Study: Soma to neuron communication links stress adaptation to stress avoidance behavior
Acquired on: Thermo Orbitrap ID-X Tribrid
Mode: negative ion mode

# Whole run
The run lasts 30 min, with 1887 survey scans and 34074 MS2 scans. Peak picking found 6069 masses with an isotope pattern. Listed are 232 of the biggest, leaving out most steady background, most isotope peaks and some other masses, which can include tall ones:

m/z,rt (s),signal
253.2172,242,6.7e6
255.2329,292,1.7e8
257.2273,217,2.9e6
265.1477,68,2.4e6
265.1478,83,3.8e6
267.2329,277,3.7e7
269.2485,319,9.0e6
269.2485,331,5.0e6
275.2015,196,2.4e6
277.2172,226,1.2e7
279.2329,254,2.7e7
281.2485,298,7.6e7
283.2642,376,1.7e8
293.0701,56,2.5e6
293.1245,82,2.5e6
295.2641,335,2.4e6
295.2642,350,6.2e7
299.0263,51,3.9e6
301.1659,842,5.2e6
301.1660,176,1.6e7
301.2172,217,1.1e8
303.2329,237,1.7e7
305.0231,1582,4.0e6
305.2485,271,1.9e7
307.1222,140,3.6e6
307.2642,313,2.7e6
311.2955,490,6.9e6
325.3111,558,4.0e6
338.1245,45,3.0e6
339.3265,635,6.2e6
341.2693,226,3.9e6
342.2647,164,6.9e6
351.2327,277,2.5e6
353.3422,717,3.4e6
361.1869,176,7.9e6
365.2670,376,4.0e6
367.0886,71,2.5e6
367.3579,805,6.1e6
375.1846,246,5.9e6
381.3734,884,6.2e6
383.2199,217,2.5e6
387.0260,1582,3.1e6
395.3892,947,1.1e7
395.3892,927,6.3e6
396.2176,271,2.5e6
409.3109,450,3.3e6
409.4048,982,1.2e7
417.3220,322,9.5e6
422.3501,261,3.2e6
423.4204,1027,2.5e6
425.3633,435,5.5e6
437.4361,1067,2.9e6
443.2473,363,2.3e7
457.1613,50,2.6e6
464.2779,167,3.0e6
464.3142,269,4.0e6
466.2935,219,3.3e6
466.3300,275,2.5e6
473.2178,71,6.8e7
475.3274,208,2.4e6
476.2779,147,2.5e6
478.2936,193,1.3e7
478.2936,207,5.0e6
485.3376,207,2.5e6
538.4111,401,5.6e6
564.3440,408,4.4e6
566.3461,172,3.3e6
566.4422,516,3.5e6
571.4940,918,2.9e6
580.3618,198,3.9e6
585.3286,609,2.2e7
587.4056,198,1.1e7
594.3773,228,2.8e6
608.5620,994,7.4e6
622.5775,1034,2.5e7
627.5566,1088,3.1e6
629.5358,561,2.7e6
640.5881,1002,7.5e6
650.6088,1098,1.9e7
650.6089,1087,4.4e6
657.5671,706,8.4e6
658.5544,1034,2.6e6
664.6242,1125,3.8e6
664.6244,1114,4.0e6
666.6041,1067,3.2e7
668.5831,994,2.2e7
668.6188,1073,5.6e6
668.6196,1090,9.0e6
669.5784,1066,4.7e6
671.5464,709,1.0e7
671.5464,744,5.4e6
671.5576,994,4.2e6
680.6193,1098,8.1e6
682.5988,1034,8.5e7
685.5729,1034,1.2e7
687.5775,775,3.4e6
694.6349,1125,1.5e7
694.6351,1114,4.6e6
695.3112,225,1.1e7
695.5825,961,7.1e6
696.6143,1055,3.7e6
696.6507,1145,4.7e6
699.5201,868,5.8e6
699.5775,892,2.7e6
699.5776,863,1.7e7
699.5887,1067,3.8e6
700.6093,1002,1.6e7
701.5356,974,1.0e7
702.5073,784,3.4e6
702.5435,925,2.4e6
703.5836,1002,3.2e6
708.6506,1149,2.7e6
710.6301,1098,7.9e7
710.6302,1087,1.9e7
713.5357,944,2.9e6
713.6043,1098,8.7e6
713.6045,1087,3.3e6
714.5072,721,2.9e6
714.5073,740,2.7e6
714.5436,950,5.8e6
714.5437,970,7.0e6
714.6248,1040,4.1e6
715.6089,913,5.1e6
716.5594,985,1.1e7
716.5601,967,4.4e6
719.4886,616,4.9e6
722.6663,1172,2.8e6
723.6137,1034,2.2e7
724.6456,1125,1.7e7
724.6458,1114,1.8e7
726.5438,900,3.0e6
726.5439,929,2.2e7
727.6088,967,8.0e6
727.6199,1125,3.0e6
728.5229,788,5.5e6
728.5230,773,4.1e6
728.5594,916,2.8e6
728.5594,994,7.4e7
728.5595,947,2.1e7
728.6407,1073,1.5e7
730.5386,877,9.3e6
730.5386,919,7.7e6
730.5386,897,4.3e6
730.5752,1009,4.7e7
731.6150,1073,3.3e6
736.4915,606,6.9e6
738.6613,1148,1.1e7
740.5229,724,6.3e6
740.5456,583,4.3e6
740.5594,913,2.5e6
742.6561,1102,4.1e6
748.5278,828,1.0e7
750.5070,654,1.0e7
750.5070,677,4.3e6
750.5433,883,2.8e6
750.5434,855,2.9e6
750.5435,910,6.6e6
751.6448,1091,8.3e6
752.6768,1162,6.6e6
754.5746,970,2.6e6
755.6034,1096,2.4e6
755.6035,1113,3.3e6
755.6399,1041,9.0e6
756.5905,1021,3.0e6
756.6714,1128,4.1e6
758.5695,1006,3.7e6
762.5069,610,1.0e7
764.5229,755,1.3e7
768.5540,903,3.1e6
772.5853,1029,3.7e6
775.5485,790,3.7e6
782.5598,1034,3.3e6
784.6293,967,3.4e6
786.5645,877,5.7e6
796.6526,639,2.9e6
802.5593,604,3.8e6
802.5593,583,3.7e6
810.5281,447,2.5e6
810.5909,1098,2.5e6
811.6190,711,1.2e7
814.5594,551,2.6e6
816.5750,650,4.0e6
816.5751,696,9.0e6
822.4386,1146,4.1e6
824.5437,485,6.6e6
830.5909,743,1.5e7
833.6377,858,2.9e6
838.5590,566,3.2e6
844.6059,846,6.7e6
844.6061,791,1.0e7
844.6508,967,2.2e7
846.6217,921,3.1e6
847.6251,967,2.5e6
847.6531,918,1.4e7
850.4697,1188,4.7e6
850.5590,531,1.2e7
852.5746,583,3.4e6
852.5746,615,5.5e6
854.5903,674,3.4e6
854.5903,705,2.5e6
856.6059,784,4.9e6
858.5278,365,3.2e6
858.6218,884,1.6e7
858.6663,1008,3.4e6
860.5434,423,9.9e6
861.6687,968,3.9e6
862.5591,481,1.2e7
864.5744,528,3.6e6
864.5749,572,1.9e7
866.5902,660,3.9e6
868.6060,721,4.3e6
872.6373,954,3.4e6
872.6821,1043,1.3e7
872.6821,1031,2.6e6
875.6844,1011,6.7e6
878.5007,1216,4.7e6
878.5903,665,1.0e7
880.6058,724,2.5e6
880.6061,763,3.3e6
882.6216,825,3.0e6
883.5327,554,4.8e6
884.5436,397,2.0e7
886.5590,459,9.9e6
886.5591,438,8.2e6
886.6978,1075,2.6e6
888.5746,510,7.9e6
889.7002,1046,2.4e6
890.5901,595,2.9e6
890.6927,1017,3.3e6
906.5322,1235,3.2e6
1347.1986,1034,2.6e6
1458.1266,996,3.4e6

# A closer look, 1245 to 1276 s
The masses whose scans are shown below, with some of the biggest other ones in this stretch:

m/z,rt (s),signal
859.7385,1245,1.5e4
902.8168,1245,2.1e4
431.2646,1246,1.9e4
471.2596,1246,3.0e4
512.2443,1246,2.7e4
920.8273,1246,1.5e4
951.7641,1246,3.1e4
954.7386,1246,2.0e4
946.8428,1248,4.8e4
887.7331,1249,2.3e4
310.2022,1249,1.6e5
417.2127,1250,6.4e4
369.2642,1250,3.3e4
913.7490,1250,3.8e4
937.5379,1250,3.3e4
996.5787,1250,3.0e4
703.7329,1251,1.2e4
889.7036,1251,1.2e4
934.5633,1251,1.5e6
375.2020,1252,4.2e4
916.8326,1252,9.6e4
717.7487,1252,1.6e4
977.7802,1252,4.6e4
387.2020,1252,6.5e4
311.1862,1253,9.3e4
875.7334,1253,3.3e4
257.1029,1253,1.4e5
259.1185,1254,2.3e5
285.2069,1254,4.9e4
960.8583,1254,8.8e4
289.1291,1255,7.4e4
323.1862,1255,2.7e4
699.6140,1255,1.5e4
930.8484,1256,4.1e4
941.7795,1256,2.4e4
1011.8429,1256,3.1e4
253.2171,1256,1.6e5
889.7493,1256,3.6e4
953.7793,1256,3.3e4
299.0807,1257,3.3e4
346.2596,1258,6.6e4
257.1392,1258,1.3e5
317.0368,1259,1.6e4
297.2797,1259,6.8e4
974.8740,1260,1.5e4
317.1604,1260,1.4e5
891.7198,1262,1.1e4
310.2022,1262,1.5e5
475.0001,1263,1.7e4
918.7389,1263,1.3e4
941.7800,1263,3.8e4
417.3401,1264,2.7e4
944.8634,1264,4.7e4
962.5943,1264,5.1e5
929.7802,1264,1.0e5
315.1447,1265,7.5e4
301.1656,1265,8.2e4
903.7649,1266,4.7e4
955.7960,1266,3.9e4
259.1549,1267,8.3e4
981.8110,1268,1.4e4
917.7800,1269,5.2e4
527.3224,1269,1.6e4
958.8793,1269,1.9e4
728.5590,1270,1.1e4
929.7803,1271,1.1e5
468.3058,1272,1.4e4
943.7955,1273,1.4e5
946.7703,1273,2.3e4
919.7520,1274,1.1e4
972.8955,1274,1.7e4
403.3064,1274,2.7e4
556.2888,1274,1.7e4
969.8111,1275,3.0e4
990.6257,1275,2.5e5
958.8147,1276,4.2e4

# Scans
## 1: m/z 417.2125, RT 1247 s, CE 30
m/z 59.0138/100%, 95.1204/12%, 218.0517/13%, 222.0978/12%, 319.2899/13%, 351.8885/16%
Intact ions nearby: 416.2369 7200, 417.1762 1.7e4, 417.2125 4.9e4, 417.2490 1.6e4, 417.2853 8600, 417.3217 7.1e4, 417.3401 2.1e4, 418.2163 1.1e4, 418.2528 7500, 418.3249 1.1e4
Tentative composition C20H33O9-. This scan alone may not settle the call. The spectrum may be mixed.
Peak formulas, by exact mass: 59.0138 C2H3O2-

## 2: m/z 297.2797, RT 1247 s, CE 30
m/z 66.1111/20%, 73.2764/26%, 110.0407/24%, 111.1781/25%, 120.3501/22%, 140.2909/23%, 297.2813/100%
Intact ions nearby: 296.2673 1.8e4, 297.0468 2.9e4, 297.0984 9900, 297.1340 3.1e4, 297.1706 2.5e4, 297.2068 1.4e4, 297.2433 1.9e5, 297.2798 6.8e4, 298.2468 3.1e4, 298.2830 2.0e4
Tentative composition C19H37O2-. This scan alone may not settle the call. The spectrum may be mixed.

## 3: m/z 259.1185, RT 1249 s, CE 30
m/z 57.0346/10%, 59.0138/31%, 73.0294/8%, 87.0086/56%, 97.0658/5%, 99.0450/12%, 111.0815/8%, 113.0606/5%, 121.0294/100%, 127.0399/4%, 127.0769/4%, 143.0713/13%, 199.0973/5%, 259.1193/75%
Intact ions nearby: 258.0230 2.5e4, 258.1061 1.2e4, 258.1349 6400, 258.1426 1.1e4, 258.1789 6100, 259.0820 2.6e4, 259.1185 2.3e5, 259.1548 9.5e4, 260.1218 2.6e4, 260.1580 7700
Composition C12H19O6-; not identified further.
Peak formulas, by exact mass: 57.0346 C3H5O-; 59.0138 C2H3O2-; 73.0294 C3H5O2- (C9H14O4 lost); 87.0086 C3H3O3- (C9H16O3 lost); 97.0658 C6H9O- (C6H10O5 lost); 99.0450 C5H7O2- (C7H12O4 lost); 111.0815 C7H11O- (C5H8O5 lost); 113.0606 C6H9O2- (C6H10O4 lost); 121.0294 C7H5O2-; 127.0399 C6H7O3- (C6H12O3 lost); 127.0769 C7H11O2- (C5H8O4 lost); 143.0713 C7H11O3- (C5H8O3 lost); 199.0973 C10H15O4- (C2H4O2 lost); 259.1193 C12H19O6- precursor

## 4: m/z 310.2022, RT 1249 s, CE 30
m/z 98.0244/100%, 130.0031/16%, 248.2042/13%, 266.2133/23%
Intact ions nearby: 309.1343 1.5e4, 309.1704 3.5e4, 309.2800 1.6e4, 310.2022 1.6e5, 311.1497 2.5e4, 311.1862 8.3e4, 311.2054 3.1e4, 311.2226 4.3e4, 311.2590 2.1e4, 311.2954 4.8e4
Composition C17H28NO4-; not identified further.
Peak formulas, by exact mass: 98.0244 C4H4NO2-; 266.2133 C16H28NO2- (CO2 lost)

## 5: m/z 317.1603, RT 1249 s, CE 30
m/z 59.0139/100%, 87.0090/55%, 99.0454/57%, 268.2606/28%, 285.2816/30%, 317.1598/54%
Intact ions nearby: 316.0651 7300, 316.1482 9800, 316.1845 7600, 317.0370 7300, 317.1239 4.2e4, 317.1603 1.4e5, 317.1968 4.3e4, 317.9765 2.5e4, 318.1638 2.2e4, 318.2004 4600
Tentative composition C15H25O7-.
Peak formulas, by exact mass: 59.0139 C2H3O2-; 87.0090 C3H3O3-; 99.0454 C5H7O2-; 317.1598 C15H25O7- precursor

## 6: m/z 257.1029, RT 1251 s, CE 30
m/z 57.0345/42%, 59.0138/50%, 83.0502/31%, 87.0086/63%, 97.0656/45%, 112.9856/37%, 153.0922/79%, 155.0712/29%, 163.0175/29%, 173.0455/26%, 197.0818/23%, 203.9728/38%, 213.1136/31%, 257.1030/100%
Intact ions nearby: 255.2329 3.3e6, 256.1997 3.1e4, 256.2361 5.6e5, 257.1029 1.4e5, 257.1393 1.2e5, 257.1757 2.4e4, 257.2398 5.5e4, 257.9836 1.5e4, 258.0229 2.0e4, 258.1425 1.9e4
Composition C12H17O6-; not identified further.
Peak formulas, by exact mass: 57.0345 C3H5O-; 59.0138 C2H3O2- (C10H14O4 lost); 83.0502 C5H7O- (C7H10O5 lost); 87.0086 C3H3O3- (C9H14O3 lost); 97.0656 C6H9O- (C6H8O5 lost); 153.0922 C9H13O2- (C3H4O4 lost); 155.0712 C8H11O3- (C4H6O3 lost); 173.0455 C7H9O5- (C5H8O lost); 197.0818 C10H13O4- (C2H4O2 lost); 213.1136 C11H17O4- (CO2 lost); 257.1030 C12H17O6- precursor

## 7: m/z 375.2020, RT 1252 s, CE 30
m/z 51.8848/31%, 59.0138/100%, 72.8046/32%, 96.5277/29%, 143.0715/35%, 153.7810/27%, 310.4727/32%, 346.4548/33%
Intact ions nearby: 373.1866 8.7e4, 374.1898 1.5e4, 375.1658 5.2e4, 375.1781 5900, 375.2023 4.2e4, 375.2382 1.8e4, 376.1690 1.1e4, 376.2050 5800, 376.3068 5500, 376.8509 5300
Composition C18H31O8-; not identified further. Some main peaks are unassigned, so the spectrum may be mixed. The spectrum may be mixed.

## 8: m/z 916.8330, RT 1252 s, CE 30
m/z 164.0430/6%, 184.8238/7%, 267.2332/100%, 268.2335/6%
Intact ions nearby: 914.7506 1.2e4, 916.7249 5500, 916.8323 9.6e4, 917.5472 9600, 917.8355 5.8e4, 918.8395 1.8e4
Tentative composition C58H110NO6-.
Peak formulas, by exact mass: 267.2332 C17H31O2-

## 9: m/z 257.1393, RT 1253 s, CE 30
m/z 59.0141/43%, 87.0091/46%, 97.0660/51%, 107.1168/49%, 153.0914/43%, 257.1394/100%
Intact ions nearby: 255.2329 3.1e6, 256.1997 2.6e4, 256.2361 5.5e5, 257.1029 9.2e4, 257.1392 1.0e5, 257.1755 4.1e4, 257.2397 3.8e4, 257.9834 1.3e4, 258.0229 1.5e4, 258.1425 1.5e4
Composition C13H21O5-; not identified further.
Peak formulas, by exact mass: 59.0141 C2H3O2- (C11H18O3 lost); 87.0091 C3H3O3- (C10H18O2 lost); 97.0660 C6H9O- (C7H12O4 lost); 153.0914 C9H13O2- (C4H8O3 lost); 257.1394 C13H21O5- precursor

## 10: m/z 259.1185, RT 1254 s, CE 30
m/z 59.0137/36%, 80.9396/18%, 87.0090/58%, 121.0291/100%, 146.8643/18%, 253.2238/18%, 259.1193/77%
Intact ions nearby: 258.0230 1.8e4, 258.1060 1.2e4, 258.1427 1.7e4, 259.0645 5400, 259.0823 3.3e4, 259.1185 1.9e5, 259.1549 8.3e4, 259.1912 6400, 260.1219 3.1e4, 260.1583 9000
Composition C12H19O6-; not identified further.
Peak formulas, by exact mass: 59.0137 C2H3O2-; 87.0090 C3H3O3- (C9H16O3 lost); 121.0291 C7H5O2-; 259.1193 C12H19O6- precursor

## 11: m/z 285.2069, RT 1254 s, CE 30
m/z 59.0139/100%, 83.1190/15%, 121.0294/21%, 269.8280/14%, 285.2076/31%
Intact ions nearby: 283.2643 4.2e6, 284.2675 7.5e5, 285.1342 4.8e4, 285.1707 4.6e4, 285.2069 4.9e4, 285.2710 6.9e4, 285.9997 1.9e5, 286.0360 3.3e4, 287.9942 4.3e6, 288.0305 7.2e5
Composition C16H29O4-; not identified further.
Peak formulas, by exact mass: 59.0139 C2H3O2-; 121.0294 C7H5O2-; 285.2076 C16H29O4- precursor

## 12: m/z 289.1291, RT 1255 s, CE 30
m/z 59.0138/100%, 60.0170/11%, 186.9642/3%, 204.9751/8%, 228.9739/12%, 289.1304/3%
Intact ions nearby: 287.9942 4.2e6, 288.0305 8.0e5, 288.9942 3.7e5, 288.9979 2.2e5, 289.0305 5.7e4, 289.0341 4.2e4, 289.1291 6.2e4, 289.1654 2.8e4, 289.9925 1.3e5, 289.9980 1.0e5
Composition C13H21O7-; not identified further. Another ion of the same compound would help confirm this.
Peak formulas, by exact mass: 59.0138 C2H3O2-; 289.1304 C13H21O7- precursor

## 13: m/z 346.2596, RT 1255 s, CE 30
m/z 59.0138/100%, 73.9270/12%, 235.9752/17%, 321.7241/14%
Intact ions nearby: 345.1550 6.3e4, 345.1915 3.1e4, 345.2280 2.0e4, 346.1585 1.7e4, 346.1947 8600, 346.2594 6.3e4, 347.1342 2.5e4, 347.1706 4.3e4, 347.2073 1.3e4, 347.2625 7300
Composition C18H36NO5-; not identified further.
Peak formulas, by exact mass: 59.0138 C2H3O2-

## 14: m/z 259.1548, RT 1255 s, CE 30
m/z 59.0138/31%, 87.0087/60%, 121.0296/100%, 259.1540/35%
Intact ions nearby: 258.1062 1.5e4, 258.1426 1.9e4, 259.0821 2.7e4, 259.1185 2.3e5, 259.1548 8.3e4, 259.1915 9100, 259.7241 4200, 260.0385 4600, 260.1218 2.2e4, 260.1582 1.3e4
Composition C13H23O5-; not identified further.
Peak formulas, by exact mass: 59.0138 C2H3O2-; 87.0087 C3H3O3- (C10H20O2 lost); 121.0296 C7H5O2-; 259.1540 C13H23O5- precursor

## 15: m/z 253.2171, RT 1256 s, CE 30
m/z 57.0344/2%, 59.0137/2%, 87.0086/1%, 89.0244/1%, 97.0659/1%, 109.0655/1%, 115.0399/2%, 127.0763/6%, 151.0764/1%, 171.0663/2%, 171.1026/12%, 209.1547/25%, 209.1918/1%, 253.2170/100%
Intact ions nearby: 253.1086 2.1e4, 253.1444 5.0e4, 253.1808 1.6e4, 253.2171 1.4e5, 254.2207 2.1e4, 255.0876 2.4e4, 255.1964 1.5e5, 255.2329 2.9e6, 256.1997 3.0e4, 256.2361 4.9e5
Ion C16H29O2-, likely [M-H]- of C16H30O2; structure open. Class: Fatty Acyls.
Peak formulas, by exact mass: 57.0344 C3H5O- (C13H24O lost); 59.0137 C2H3O2- (C14H26 lost); 97.0659 C6H9O- (C10H20O lost); 109.0655 C7H9O- (C9H20O lost); 127.0763 C7H11O2- (C9H18 lost); 209.1547 C13H21O2- (C3H8 lost); 209.1918 C14H25O- (C2H4O lost); 253.2170 C16H29O2- precursor

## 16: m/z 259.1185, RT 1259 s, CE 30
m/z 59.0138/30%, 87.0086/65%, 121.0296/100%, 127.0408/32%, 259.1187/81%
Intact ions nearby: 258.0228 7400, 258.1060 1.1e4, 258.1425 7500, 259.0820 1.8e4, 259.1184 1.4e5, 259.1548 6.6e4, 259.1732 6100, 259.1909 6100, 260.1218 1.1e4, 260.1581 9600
Composition C12H19O6-; not identified further.
Peak formulas, by exact mass: 59.0138 C2H3O2-; 87.0086 C3H3O3- (C9H16O3 lost); 121.0296 C7H5O2-; 127.0408 C6H7O3- (C6H12O3 lost); 259.1187 C12H19O6- precursor

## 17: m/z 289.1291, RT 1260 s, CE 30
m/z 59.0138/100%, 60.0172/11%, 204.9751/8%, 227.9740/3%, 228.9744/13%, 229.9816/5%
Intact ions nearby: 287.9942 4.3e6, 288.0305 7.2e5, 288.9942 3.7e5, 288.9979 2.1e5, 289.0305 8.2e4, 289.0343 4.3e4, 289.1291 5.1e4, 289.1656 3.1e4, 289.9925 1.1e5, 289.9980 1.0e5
Composition C13H21O7-; not identified further. Another ion of the same compound would help confirm this.
Peak formulas, by exact mass: 59.0138 C2H3O2-

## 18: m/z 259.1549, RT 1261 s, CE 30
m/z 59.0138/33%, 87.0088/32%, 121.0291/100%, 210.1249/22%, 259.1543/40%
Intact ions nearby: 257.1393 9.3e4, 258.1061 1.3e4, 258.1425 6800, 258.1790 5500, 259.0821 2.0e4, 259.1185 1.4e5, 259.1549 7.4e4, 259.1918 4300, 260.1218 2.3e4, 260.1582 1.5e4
Composition C13H23O5-; not identified further.
Peak formulas, by exact mass: 59.0138 C2H3O2-; 87.0088 C3H3O3- (C10H20O2 lost); 121.0291 C7H5O2-; 259.1543 C13H23O5- precursor

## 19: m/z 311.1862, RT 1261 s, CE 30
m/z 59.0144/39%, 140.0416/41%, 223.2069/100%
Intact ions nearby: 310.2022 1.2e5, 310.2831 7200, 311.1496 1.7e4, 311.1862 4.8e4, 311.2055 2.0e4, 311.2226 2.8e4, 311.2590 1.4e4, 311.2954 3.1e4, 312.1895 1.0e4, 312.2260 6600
Composition C17H27O5-; not identified further.
Peak formulas, by exact mass: 59.0144 C2H3O2-; 223.2069 C15H27O- (C2O4 lost)

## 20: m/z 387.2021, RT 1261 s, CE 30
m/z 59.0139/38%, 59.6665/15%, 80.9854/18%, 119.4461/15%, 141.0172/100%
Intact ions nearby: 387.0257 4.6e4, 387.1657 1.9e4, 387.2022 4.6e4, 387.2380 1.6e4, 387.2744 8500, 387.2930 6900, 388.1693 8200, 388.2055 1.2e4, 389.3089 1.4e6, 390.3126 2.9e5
Tentative composition C19H31O8-. This scan alone may not settle the call. Some main peaks are unassigned, so the spectrum may be mixed. The spectrum may be mixed.

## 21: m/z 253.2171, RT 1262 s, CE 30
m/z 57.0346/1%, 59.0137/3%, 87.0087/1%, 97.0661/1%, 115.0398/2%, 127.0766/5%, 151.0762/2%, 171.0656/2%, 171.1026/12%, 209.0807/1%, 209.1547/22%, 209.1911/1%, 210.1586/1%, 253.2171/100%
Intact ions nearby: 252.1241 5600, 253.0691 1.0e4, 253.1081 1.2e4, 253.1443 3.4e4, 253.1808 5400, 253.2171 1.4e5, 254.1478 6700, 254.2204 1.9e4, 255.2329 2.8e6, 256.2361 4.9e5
Ion C16H29O2-, likely [M-H]- of C16H30O2; structure open. Class: Fatty Acyls.
Peak formulas, by exact mass: 57.0346 C3H5O- (C13H24O lost); 59.0137 C2H3O2- (C14H26 lost); 97.0661 C6H9O- (C10H20O lost); 127.0766 C7H11O2- (C9H18 lost); 209.1547 C13H21O2- (C3H8 lost); 209.1911 C14H25O- (C2H4O lost); 253.2171 C16H29O2- precursor

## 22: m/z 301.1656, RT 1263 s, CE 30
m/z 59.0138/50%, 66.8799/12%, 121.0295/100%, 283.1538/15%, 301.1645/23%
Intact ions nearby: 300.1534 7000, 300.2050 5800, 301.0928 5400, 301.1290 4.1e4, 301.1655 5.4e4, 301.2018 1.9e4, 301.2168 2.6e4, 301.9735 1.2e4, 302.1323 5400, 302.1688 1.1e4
Composition C15H25O6-; not identified further.
Peak formulas, by exact mass: 59.0138 C2H3O2-; 121.0295 C7H5O2-; 301.1645 C15H25O6- precursor

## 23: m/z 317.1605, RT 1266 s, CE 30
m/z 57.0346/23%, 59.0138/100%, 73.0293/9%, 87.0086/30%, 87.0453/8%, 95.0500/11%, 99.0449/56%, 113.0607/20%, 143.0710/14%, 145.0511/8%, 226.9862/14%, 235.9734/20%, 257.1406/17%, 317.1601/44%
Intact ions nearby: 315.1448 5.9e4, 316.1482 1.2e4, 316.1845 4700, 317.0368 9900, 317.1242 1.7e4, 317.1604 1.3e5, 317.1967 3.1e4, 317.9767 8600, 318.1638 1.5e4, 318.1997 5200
Tentative composition C15H25O7-.
Peak formulas, by exact mass: 57.0346 C3H5O-; 59.0138 C2H3O2-; 73.0293 C3H5O2-; 87.0086 C3H3O3-; 87.0453 C4H7O2-; 95.0500 C6H7O-; 99.0449 C5H7O2-; 113.0607 C6H9O2-; 143.0710 C7H11O3- (C8H14O4 lost); 145.0511 C6H9O4- (C9H16O3 lost); 317.1601 C15H25O7- precursor

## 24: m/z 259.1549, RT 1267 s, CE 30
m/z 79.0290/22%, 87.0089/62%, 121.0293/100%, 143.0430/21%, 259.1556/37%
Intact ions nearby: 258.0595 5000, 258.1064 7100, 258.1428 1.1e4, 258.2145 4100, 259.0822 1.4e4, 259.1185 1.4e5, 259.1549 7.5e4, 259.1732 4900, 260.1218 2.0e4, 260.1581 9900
Composition C13H23O5-; not identified further.
Peak formulas, by exact mass: 87.0089 C3H3O3- (C10H20O2 lost); 121.0293 C7H5O2-; 259.1556 C13H23O5- precursor

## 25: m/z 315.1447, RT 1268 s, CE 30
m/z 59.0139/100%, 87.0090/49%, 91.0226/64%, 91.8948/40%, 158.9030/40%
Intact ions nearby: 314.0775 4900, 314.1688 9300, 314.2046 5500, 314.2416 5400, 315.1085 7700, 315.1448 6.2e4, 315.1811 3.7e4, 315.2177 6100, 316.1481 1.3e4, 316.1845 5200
Composition C15H23O7-; not identified further. Another ion of the same compound would help confirm this.
Peak formulas, by exact mass: 59.0139 C2H3O2-; 87.0090 C3H3O3-

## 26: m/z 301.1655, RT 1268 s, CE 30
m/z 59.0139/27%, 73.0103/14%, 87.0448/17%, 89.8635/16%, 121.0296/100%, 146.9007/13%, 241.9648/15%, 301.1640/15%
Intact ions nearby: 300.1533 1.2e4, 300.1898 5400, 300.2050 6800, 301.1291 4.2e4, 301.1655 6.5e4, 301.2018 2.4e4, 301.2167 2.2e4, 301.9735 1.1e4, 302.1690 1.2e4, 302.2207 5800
Composition C15H25O6-; not identified further.
Peak formulas, by exact mass: 59.0139 C2H3O2-; 87.0448 C4H7O2-; 121.0296 C7H5O2-; 301.1640 C15H25O6- precursor

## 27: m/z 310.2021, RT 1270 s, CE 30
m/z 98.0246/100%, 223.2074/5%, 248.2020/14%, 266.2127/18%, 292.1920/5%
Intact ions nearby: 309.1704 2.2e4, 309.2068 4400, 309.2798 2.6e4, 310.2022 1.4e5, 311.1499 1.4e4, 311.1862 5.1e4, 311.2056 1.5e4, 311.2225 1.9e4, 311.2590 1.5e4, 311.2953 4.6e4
Ion C17H28NO4-, likely [M-H]- of C17H29NO4; structure open.
Peak formulas, by exact mass: 98.0246 C4H4NO2-; 223.2074 C15H27O- (C2HNO3 lost); 248.2020 C16H26NO- (CH2O3 lost); 266.2127 C16H28NO2- (CO2 lost); 292.1920 C17H26NO3- (H2O lost)

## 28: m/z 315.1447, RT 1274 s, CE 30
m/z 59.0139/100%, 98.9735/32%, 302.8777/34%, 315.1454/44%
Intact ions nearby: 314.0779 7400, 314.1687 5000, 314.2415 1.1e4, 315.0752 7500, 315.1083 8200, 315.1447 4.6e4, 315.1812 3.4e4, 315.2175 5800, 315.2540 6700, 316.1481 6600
Composition C15H23O7-; not identified further. Another ion of the same compound would help confirm this.
Peak formulas, by exact mass: 59.0139 C2H3O2-; 315.1454 C15H23O7- precursor

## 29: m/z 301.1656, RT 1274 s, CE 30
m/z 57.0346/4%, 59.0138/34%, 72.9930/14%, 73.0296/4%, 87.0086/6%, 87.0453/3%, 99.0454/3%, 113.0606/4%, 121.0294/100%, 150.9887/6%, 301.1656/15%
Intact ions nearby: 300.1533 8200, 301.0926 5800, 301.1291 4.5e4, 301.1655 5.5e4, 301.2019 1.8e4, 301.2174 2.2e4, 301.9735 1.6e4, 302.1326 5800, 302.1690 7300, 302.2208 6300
Composition C15H25O6-; not identified further.
Peak formulas, by exact mass: 59.0138 C2H3O2-; 72.9930 C2HO3-; 87.0086 C3H3O3-; 113.0606 C6H9O2- (C9H16O4 lost); 121.0294 C7H5O2-; 301.1656 C15H25O6- precursor

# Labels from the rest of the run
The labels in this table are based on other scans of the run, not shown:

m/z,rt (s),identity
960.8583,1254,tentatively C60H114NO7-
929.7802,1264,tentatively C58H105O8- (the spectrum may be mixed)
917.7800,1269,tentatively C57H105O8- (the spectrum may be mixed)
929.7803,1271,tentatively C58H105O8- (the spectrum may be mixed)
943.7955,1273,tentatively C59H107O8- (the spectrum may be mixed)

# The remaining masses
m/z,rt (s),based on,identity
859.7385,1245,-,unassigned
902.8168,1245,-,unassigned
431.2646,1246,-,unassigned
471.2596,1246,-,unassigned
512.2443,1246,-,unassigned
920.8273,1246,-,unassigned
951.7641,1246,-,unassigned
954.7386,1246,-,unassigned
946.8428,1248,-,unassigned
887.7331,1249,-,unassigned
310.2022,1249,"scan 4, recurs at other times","C17H28NO4- (perhaps background, or a peak's tail)"
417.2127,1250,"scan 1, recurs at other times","tentatively C20H33O9- (the spectrum may be mixed) (perhaps background, or a peak's tail)"
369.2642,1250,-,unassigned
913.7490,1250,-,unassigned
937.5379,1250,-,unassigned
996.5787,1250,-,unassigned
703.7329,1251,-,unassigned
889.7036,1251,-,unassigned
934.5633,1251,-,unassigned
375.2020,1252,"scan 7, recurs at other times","probably C18H31O8- (the spectrum may be mixed) (perhaps background, or a peak's tail)"
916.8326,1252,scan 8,tentatively C58H110NO6-
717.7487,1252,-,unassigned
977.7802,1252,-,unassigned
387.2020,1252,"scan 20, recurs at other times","tentatively C19H31O8- (the spectrum may be mixed) (perhaps background, or a peak's tail)"
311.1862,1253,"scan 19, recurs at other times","C17H27O5- (perhaps background, or a peak's tail)"
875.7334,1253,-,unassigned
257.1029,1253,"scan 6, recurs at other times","C12H17O6- (perhaps background, or a peak's tail)"
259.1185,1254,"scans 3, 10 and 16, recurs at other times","C12H19O6- (perhaps background, or a peak's tail)"
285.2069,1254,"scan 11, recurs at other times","C16H29O4- (perhaps background, or a peak's tail)"
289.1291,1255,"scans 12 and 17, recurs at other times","probably C13H21O7- (perhaps background, or a peak's tail)"
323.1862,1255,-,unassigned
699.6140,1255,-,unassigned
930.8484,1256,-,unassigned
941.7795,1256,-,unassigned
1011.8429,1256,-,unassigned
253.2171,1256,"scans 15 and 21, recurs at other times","probably C16H30O2 [M-H]- (perhaps background, or a peak's tail)"
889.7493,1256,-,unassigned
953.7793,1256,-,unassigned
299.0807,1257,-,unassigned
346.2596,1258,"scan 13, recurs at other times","C18H36NO5- (perhaps background, or a peak's tail)"
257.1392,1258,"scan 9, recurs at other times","C13H21O5- (perhaps background, or a peak's tail)"
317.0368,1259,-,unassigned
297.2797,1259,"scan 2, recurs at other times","tentatively C19H37O2- (the spectrum may be mixed) (perhaps background, or a peak's tail)"
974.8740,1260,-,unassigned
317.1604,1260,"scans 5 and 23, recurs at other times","tentatively C15H25O7- (perhaps background, or a peak's tail)"
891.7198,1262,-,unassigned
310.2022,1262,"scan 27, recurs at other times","probably C17H29NO4 [M-H]- (perhaps background, or a peak's tail)"
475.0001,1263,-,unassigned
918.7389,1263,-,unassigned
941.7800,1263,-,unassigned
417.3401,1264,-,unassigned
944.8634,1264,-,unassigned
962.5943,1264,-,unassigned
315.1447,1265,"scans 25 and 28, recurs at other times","probably C15H23O7- (perhaps background, or a peak's tail)"
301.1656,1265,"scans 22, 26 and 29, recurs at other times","C15H25O6- (perhaps background, or a peak's tail)"
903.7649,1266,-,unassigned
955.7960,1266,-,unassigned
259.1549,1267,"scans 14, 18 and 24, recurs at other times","C13H23O5- (perhaps background, or a peak's tail)"
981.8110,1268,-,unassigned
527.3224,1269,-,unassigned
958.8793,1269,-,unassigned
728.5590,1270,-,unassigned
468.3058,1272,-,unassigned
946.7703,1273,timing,probably [M+NO3]- of the molecule that gives 943.7955 (tentatively C57H104O6)
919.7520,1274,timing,probably [M+Cl]- of the molecule that gives 943.7955 (tentatively C57H104O6)
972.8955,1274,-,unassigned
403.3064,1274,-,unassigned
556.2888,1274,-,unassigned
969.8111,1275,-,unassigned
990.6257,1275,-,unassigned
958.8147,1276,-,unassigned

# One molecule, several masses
- At 1273 s, 3 masses probably come from one molecule, C57H104O6: 943.7955 [M+CH3COO]-, 919.7520 [M+Cl]- and 946.7703 [M+NO3]-.